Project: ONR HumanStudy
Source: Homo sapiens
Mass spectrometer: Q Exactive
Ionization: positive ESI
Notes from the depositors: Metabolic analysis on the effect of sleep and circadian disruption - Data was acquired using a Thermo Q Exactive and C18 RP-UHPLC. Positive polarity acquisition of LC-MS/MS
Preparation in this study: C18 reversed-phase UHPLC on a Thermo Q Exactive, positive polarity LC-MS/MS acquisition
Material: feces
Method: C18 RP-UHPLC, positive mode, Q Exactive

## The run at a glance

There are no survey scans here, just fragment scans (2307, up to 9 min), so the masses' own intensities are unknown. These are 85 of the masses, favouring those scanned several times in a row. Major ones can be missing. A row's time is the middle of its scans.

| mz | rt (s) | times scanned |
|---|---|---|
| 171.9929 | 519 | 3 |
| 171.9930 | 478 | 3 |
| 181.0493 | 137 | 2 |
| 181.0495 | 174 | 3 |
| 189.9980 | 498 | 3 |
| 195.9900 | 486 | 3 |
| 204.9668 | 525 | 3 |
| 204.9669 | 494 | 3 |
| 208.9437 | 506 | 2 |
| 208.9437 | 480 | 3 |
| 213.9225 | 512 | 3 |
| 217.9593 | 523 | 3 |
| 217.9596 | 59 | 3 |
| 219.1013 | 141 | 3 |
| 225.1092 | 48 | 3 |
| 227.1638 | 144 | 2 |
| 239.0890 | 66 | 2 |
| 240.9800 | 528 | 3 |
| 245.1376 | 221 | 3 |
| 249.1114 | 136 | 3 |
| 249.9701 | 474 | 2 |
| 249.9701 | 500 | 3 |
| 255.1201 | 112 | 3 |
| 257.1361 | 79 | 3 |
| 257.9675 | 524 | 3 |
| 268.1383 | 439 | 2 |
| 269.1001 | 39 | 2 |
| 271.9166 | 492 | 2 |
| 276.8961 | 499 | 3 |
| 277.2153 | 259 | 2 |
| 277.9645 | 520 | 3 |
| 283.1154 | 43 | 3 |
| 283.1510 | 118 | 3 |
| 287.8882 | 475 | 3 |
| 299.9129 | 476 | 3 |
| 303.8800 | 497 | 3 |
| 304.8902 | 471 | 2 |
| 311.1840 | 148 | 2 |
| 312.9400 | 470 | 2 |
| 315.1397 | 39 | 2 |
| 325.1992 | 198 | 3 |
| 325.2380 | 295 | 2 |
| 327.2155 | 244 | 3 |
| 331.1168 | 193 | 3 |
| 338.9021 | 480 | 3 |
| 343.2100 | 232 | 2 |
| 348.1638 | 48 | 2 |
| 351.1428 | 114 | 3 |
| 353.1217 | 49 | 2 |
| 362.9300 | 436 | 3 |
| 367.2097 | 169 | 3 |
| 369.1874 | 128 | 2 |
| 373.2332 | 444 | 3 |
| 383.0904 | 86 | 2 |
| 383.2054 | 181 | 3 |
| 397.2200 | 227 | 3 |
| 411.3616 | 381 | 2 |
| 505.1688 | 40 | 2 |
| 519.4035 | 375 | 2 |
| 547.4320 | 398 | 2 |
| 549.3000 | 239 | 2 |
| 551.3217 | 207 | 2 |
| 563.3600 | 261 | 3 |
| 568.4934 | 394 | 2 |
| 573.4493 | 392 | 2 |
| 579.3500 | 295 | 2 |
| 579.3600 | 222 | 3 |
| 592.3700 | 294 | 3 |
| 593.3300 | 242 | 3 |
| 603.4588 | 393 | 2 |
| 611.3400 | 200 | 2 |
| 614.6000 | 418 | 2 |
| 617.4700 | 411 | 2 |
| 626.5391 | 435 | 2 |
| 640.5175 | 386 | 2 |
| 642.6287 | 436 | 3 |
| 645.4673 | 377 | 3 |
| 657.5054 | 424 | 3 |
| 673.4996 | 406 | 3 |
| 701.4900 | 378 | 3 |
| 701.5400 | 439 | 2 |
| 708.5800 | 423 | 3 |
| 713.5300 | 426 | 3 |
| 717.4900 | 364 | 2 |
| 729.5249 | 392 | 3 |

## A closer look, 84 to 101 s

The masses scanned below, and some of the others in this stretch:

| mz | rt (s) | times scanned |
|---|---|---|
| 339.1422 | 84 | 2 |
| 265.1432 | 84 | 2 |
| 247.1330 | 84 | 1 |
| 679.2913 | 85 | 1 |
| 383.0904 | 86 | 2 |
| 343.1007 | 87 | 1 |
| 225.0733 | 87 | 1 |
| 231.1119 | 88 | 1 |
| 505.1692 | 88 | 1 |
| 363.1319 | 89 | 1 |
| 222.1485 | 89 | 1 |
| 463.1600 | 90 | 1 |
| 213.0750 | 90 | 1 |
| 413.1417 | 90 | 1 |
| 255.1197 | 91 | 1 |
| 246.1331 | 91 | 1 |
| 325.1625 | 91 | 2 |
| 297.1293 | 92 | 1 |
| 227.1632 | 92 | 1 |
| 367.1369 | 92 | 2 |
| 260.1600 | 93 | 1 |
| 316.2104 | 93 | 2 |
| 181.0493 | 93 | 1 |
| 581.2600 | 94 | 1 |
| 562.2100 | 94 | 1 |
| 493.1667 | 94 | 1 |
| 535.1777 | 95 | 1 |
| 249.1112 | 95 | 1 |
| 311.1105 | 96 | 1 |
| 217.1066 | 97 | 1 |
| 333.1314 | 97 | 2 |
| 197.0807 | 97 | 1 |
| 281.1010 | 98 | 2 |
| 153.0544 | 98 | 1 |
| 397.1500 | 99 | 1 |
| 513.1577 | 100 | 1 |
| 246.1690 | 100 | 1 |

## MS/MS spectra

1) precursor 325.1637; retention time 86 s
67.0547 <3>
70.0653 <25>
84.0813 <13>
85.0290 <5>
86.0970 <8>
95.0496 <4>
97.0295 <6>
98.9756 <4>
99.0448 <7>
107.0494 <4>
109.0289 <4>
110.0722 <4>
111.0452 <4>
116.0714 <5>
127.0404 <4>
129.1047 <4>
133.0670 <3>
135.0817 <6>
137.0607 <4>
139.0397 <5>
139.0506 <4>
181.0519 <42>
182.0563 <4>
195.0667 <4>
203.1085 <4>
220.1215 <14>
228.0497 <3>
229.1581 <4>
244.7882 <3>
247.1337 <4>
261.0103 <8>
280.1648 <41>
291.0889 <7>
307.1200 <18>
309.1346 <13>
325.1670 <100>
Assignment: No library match. No confident formula. By mass alone: 116.0714 C5H10NO2+, 111.0452 C6H7O2+, 99.0448 C5H7O2+, 97.0295 C5H5O2+, 86.0970 C5H12N+, 85.0290 C4H5O2+, 84.0813 C5H10N+, 70.0653 C4H8N+, 67.0547 C5H7+. Possible markers: 86.0970 (leucine or isoleucine immonium), 84.0813 (lysine or pipecolate immonium), 70.0653 (proline immonium).

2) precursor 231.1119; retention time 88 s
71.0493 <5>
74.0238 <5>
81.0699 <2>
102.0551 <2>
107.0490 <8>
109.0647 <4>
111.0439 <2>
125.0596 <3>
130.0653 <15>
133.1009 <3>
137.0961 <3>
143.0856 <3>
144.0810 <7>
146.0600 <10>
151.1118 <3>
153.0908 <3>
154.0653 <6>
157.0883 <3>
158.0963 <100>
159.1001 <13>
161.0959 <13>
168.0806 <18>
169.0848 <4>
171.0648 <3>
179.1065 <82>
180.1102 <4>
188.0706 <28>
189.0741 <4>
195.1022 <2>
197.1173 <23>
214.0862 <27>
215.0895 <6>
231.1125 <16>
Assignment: Level 3: C13H14N2O2 | [M+H]+ | Tetrahydroharman-3-carboxylic acid or isomer | CC1NC(C(=O)O)Cc2c1[nH]c1ccccc21.
Peak formulas, by exact mass:
- m/z 231.1125 C13H15N2O2+ precursor
- m/z 214.0862 C13H12NO2+ (loss of NH3)
- m/z 188.0706 C11H10NO2+ (loss of C2H5N)
- m/z 168.0806 C12H10N+ (loss of CH5NO2)
- m/z 158.0963 C11H12N+ (loss of C2H3NO2)
- m/z 154.0653 C11H8N+ (loss of C2H7NO2)
- m/z 146.0600 C9H8NO+ (loss of C4H7NO)
- m/z 144.0810 C10H10N+ (loss of C3H5NO2)
- m/z 130.0653 C9H8N+
- m/z 102.0551 C4H8NO2+
- m/z 74.0238 C2H4NO2+

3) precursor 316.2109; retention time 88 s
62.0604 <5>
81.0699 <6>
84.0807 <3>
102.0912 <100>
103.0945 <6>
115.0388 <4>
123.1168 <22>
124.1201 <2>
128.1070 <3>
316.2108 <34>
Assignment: Ion C16H30NO5+, likely [M+H]+ of C16H29NO5; structure open. Likely class: Fatty Acyls.
Candidates for C16H29NO5 [M+H]+, with the chance of each:
- 0.11 COC(=O)CCC(=O)OCCN1C(C)(C)CC(O)CC1(C)C
- 0.03 CC1(C)CC(OC(=O)CCCC(=O)O)CC(C)(C)N1CCO (in silico)
- 0.03 COC(=O)CCC(=O)OC1CC(C)(C)N(CCO)C(C)(C)C1 (in silico)
- 0.83 something else
Peak formulas, by exact mass:
- m/z 316.2108 C16H30NO5+ precursor
- m/z 123.1168 C9H15+
- m/z 102.0912 C5H12NO+
- m/z 81.0699 C6H9+
- m/z 62.0604 C2H8NO+

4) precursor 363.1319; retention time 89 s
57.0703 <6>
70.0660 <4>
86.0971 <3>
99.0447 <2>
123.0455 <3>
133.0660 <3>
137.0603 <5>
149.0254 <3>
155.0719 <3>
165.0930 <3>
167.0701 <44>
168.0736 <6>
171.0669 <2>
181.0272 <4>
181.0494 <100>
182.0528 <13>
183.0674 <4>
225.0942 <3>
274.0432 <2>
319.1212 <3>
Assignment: Ion formula probably C18H20FN2O5+. Likely class: Benzene and substituted derivatives.
Peak formulas, by exact mass:
- m/z 70.0660 C4H8N+
- m/z 57.0703 C4H9+

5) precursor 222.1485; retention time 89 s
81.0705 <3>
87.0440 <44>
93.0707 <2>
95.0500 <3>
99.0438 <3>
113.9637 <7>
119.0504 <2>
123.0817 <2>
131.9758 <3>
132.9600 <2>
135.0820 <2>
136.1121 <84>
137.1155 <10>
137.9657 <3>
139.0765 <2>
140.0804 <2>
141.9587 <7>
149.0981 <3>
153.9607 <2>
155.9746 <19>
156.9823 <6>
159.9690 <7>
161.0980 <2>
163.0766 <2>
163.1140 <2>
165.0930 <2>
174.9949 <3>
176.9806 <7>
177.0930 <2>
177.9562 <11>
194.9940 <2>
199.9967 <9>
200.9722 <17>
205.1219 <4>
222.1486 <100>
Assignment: The ion is C13H20NO2+.
Peak formulas, by exact mass:
- m/z 222.1486 C13H20NO2+ precursor
- m/z 205.1219 C13H17O2+ (loss of NH3)
- m/z 136.1121 C9H14N+ (loss of C4H6O2)
- m/z 87.0440 C4H7O2+

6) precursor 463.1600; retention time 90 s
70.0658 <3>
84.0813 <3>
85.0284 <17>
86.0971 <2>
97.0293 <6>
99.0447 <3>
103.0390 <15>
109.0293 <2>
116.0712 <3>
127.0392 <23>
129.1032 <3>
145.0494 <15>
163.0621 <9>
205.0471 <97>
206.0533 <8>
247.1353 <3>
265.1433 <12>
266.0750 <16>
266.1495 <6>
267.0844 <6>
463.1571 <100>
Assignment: Ion C21H28NaO10+, likely [M+Na]+ of C21H28O10; structure open. This scan alone may not settle the call.
Candidates for C21H28O10 [M+Na]+, with the chance of each:
- 0.17 COc1cc(C(O)C(CO)Oc2c(OC)cc(C(O)C(O)CO)cc2OC)ccc1O
- 0.83 something else
Peak formulas, by exact mass:
- m/z 463.1571 C21H28NaO10+ precursor
- m/z 265.1433 C15H21O4+
- m/z 205.0471 C9H10NaO4+
- m/z 145.0494 C6H9O4+
- m/z 127.0392 C6H7O3+
- m/z 103.0390 C4H7O3+
- m/z 97.0293 C5H5O2+
- m/z 85.0284 C4H5O2+

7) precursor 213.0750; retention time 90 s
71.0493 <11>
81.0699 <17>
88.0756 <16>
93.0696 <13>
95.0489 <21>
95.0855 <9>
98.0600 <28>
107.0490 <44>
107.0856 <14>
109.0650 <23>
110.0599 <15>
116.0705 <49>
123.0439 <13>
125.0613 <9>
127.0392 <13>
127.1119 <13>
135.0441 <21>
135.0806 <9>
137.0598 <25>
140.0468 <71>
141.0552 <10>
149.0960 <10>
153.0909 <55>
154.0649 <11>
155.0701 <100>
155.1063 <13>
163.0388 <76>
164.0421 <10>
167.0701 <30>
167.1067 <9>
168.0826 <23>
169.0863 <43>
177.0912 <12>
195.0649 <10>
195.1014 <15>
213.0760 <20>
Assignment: Ion C10H13O5+, likely [M+H]+ of C10H12O5; structure open.
Candidates for C10H12O5 [M+H]+, with the chance of each:
- 0.52 Danielone, COc1cc(C(=O)CO)cc(OC)c1O
- 0.03 2-hydroxy-1-(3-hydroxy-2,4-dimethoxyphenyl)ethanone, COc1ccc(C(=O)CO)c(OC)c1O
- 0.45 something else
Peak formulas, by exact mass:
- m/z 213.0760 C10H13O5+ precursor
- m/z 195.0649 C10H11O4+ (loss of H2O)
- m/z 169.0863 C9H13O3+ (loss of CO2)
- m/z 167.0701 C9H11O3+ (loss of CH2O2)
- m/z 163.0388 C9H7O3+
- m/z 155.0701 C8H11O3+ (loss of C2H2O2)
- m/z 141.0552 C7H9O3+ (loss of C3H4O2)
- m/z 137.0598 C8H9O2+ (loss of C2H4O3)
- m/z 135.0806 C9H11O+ (loss of CH2O4)
- m/z 135.0441 C8H7O2+ (loss of C2H6O3)
- m/z 127.0392 C6H7O3+ (loss of C4H6O2)
- m/z 123.0439 C7H7O2+ (loss of C3H6O3)
- m/z 109.0650 C7H9O+
- m/z 107.0856 C8H11+
- m/z 107.0490 C7H7O+
- m/z 95.0855 C7H11+
- m/z 95.0489 C6H7O+
- m/z 93.0696 C7H9+
- m/z 81.0699 C6H9+
- m/z 71.0493 C4H7O+

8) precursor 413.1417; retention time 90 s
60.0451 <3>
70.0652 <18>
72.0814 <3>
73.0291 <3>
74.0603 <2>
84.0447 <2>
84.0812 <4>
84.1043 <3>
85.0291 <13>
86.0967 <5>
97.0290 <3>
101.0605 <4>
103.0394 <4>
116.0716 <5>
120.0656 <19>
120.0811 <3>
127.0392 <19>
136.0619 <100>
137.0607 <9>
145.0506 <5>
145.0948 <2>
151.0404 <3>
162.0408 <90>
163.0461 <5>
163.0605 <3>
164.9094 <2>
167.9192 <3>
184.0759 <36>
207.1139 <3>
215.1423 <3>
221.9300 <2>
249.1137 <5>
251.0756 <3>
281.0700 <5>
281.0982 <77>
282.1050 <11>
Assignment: Formula C15H20N6O8, ion [M+H]+. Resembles N6-Threonylcarbamoyladenosine (CC(O)C(NC(=O)Nc1ncnc2c1ncn2C1OC(CO)C(O)C1O)C(=O)O) but not peak for peak; possibly an isomer.
Peak formulas, by exact mass:
- m/z 282.1050 C7H16N5O7+
- m/z 137.0607 C8H9O2+
- m/z 136.0619 C5H6N5+
- m/z 120.0656 C4H10NO3+
- m/z 85.0291 C4H5O2+
- m/z 74.0603 C3H8NO+

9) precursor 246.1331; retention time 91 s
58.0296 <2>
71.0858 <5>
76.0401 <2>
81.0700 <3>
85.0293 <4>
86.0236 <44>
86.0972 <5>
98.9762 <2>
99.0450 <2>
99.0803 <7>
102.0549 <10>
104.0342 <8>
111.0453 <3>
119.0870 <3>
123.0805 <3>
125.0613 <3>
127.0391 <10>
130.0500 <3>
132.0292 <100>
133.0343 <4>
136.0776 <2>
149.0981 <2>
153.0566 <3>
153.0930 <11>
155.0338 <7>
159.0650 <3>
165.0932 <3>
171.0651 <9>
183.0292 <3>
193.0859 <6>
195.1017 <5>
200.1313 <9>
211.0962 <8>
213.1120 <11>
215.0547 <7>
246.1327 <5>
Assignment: Ion C11H20NO5+, likely [M+H]+ of C11H19NO5; structure open. Likely class: Carboxylic acids and derivatives.
Candidates for C11H19NO5 [M+H]+, with the chance of each:
- 0.21 CCCCCC(=O)CC(NCC(=O)O)C(=O)O (in silico)
- 0.79 something else
Peak formulas, by exact mass:
- m/z 246.1327 C11H20NO5+ precursor
- m/z 211.0962 C11H15O4+ (loss of H2O + NH3)
- m/z 193.0859 C11H13O3+ (loss of 2 H2O + NH3)
- m/z 171.0651 C8H11O4+ (loss of C3H9NO)
- m/z 132.0292 C4H6NO4+
- m/z 127.0391 C6H7O3+
- m/z 104.0342 C3H6NO3+
- m/z 102.0549 C4H8NO2+
- m/z 99.0803 C6H11O+
- m/z 86.0972 C5H12N+
- m/z 86.0236 C3H4NO2+
- m/z 71.0858 C5H11+

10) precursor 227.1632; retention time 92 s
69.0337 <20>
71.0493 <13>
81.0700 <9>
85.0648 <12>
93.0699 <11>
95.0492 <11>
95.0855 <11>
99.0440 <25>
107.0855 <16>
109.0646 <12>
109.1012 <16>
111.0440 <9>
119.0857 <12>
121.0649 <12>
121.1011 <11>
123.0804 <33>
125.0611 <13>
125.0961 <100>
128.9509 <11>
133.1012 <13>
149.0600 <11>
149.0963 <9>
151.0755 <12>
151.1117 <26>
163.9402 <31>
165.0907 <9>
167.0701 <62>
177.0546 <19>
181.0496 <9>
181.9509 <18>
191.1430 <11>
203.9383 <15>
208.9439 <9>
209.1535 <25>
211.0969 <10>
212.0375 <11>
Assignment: Ion C13H23O3+, likely [M+H]+ of C13H22O3; structure open.
Peak formulas, by exact mass:
- m/z 209.1535 C13H21O2+ (loss of H2O)
- m/z 191.1430 C13H19O+ (loss of 2 H2O)
- m/z 165.0907 C10H13O2+
- m/z 151.1117 C10H15O+ (loss of C3H8O2)
- m/z 133.1012 C10H13+
- m/z 121.0649 C8H9O+
- m/z 119.0857 C9H11+
- m/z 111.0440 C6H7O2+
- m/z 109.1012 C8H13+
- m/z 109.0646 C7H9O+
- m/z 107.0855 C8H11+
- m/z 99.0440 C5H7O2+
- m/z 95.0855 C7H11+
- m/z 95.0492 C6H7O+
- m/z 93.0699 C7H9+
- m/z 85.0648 C5H9O+
- m/z 81.0700 C6H9+
- m/z 71.0493 C4H7O+
- m/z 69.0337 C4H5O+

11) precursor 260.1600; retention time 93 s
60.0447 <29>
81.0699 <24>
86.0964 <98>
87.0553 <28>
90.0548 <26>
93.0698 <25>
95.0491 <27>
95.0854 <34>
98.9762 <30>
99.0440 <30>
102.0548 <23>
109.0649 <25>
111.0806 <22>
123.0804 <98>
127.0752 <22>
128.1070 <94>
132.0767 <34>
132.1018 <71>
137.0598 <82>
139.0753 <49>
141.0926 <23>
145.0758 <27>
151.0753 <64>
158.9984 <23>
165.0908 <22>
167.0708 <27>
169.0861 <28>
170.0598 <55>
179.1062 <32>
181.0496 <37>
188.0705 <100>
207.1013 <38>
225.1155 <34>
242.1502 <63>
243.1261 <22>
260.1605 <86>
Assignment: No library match. No confident formula. Mass differences fit H2O to 242.1502. By mass alone: 102.0548 C4H8NO2+, 95.0854 C7H11+, 93.0698 C7H9+, 90.0548 C3H8NO2+, 87.0553 C3H7N2O+, 86.0964 C5H12N+, 81.0699 C6H9+, 60.0447 C2H6NO+. Possible markers: 86.0964 (leucine or isoleucine immonium).

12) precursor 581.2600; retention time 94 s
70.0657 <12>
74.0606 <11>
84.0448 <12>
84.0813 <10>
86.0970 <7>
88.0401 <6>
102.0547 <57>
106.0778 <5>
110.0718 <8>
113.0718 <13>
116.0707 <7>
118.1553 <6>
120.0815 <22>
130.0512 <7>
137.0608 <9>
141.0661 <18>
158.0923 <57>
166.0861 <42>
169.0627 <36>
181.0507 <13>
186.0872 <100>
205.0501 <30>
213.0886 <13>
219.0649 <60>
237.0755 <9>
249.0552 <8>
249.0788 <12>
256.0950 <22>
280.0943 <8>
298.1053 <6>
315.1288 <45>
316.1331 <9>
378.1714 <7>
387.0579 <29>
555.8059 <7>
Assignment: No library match. No confident formula. By mass alone: 120.0815 C8H10N+, 116.0707 C5H10NO2+, 113.0718 C5H9N2O+, 102.0547 C4H8NO2+, 88.0401 C3H6NO2+, 86.0970 C5H12N+, 84.0813 C5H10N+, 84.0448 C4H6NO+, 74.0606 C3H8NO+, 70.0657 C4H8N+. Possible markers: 120.0815 (phenylalanine immonium).

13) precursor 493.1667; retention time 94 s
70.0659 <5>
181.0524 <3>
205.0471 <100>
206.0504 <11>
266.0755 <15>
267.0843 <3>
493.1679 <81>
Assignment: Ion C22H30NaO11+, likely [M+Na]+ of C22H30O11; structure open.
Candidates for C22H30O11 [M+Na]+, with the chance of each:
- 0.18 COc1cc(C(O)C(CO)Oc2c(OC)cc(C(O)C(O)CO)cc2OC)cc(OC)c1O (in silico)
- 0.82 something else
Peak formulas, by exact mass:
- m/z 493.1679 C22H30NaO11+ precursor
- m/z 205.0471 C9H10NaO4+

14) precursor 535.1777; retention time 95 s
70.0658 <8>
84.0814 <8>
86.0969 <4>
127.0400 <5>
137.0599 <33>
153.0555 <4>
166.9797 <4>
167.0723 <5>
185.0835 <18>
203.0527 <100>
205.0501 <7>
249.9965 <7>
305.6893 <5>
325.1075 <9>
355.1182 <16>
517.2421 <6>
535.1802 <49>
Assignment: Ion C24H32NaO12+, likely [M+Na]+ of C24H32O12; structure open.
Candidates for C24H32O12 [M+Na]+, with the chance of each:
- 0.14 COc1cc(C(OC2OC(CO)C(O)C(O)C2O)C(CO)c2cc(OC)c(O)c(OC)c2)ccc1O (in silico)
- 0.86 something else
Peak formulas, by exact mass:
- m/z 535.1802 C24H32NaO12+ precursor
- m/z 355.1182 C11H24NaO11+
- m/z 205.0501 C11H9O4+
- m/z 203.0527 C6H12NaO6+
- m/z 153.0555 C8H9O3+
- m/z 137.0599 C8H9O2+
- m/z 127.0400 C6H7O3+

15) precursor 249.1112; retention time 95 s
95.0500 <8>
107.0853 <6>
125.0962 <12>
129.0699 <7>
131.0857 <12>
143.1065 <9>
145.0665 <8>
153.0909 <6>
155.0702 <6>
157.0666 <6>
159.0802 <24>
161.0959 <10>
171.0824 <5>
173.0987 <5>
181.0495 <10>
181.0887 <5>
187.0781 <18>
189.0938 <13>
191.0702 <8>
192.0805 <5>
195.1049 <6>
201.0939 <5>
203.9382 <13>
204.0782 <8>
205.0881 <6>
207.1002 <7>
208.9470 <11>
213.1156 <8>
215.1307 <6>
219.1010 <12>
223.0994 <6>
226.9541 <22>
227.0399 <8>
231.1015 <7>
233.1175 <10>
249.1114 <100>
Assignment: Ion formula probably C14H17O4+.

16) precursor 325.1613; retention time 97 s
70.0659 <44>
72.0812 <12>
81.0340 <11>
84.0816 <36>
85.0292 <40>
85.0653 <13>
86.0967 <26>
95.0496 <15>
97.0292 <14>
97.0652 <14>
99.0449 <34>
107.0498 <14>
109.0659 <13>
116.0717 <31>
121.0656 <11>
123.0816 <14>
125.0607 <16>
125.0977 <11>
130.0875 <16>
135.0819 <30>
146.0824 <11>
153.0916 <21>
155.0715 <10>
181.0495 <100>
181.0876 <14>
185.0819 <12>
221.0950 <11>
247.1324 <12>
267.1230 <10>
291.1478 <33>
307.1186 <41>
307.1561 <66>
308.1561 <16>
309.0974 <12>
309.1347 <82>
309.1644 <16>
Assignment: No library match. No confident formula. By mass alone: 130.0875 C6H12NO2+, 125.0607 C7H9O2+, 121.0656 C8H9O+, 116.0717 C5H10NO2+, 109.0659 C7H9O+, 107.0498 C7H7O+, 99.0449 C5H7O2+, 97.0292 C5H5O2+, 86.0967 C5H12N+, 85.0292 C4H5O2+, 84.0816 C5H10N+, 72.0812 C4H10N+, 70.0659 C4H8N+. Possible markers: 86.0967 (leucine or isoleucine immonium), 84.0816 (lysine or pipecolate immonium), 70.0659 (proline immonium).

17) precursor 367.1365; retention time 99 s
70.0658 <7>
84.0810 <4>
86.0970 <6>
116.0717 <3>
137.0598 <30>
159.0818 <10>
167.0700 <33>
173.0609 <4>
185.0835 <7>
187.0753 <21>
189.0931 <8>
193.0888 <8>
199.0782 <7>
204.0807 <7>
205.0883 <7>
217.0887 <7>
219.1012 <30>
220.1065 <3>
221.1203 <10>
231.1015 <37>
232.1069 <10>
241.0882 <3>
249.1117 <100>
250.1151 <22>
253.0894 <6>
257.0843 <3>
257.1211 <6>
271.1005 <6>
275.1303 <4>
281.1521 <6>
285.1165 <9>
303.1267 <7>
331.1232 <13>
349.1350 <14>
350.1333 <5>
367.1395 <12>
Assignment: Ion formula probably C18H23O8+. The call may need more than this one scan.
Peak formulas, by exact mass:
- m/z 367.1395 C18H23O8+ precursor
- m/z 249.1117 C14H17O4+
- m/z 231.1015 C14H15O3+
- m/z 219.1012 C13H15O3+
- m/z 187.0753 C12H11O2+
- m/z 173.0609 C11H9O2+
- m/z 167.0700 C9H11O3+
- m/z 137.0598 C8H9O2+

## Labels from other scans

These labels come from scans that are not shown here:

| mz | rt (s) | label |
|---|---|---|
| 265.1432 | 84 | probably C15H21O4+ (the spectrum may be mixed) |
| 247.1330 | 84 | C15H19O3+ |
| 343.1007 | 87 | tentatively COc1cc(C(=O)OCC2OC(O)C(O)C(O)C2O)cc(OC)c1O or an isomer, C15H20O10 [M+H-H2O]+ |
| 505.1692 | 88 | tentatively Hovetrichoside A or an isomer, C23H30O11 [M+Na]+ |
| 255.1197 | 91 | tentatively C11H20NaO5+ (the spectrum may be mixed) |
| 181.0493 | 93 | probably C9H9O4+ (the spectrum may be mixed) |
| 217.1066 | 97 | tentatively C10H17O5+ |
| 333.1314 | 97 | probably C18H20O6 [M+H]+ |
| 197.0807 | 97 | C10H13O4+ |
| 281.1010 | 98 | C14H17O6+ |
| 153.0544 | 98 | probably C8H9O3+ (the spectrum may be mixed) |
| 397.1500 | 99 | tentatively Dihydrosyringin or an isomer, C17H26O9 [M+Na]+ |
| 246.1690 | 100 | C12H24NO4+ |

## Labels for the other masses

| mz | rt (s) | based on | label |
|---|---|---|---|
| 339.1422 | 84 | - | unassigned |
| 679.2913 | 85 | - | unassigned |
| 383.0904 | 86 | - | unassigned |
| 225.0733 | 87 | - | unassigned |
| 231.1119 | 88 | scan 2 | tentatively Tetrahydroharman-3-carboxylic acid or an isomer, C13H14N2O2 [M+H]+ |
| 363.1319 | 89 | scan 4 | tentatively C18H20FN2O5+ |
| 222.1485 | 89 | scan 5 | C13H20NO2+ |
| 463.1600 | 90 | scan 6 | probably C21H28O10 [M+Na]+ |
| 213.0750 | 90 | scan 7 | probably C10H12O5 [M+H]+ |
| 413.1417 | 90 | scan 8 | tentatively N6-Threonylcarbamoyladenosine or an isomer, C15H20N6O8 [M+H]+ |
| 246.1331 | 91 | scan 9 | probably C11H19NO5 [M+H]+ |
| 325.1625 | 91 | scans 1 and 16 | unassigned |
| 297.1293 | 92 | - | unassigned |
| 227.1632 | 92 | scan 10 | probably C13H22O3 [M+H]+ |
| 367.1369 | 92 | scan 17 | tentatively C18H23O8+ |
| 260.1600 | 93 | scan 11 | unassigned |
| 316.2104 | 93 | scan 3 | probably C16H29NO5 [M+H]+ |
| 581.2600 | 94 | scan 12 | unassigned |
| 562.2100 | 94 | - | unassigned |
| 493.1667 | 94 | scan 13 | probably C22H30O11 [M+Na]+ |
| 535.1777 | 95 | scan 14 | probably C24H32O12 [M+Na]+ |
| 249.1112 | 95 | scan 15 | tentatively C14H17O4+ |
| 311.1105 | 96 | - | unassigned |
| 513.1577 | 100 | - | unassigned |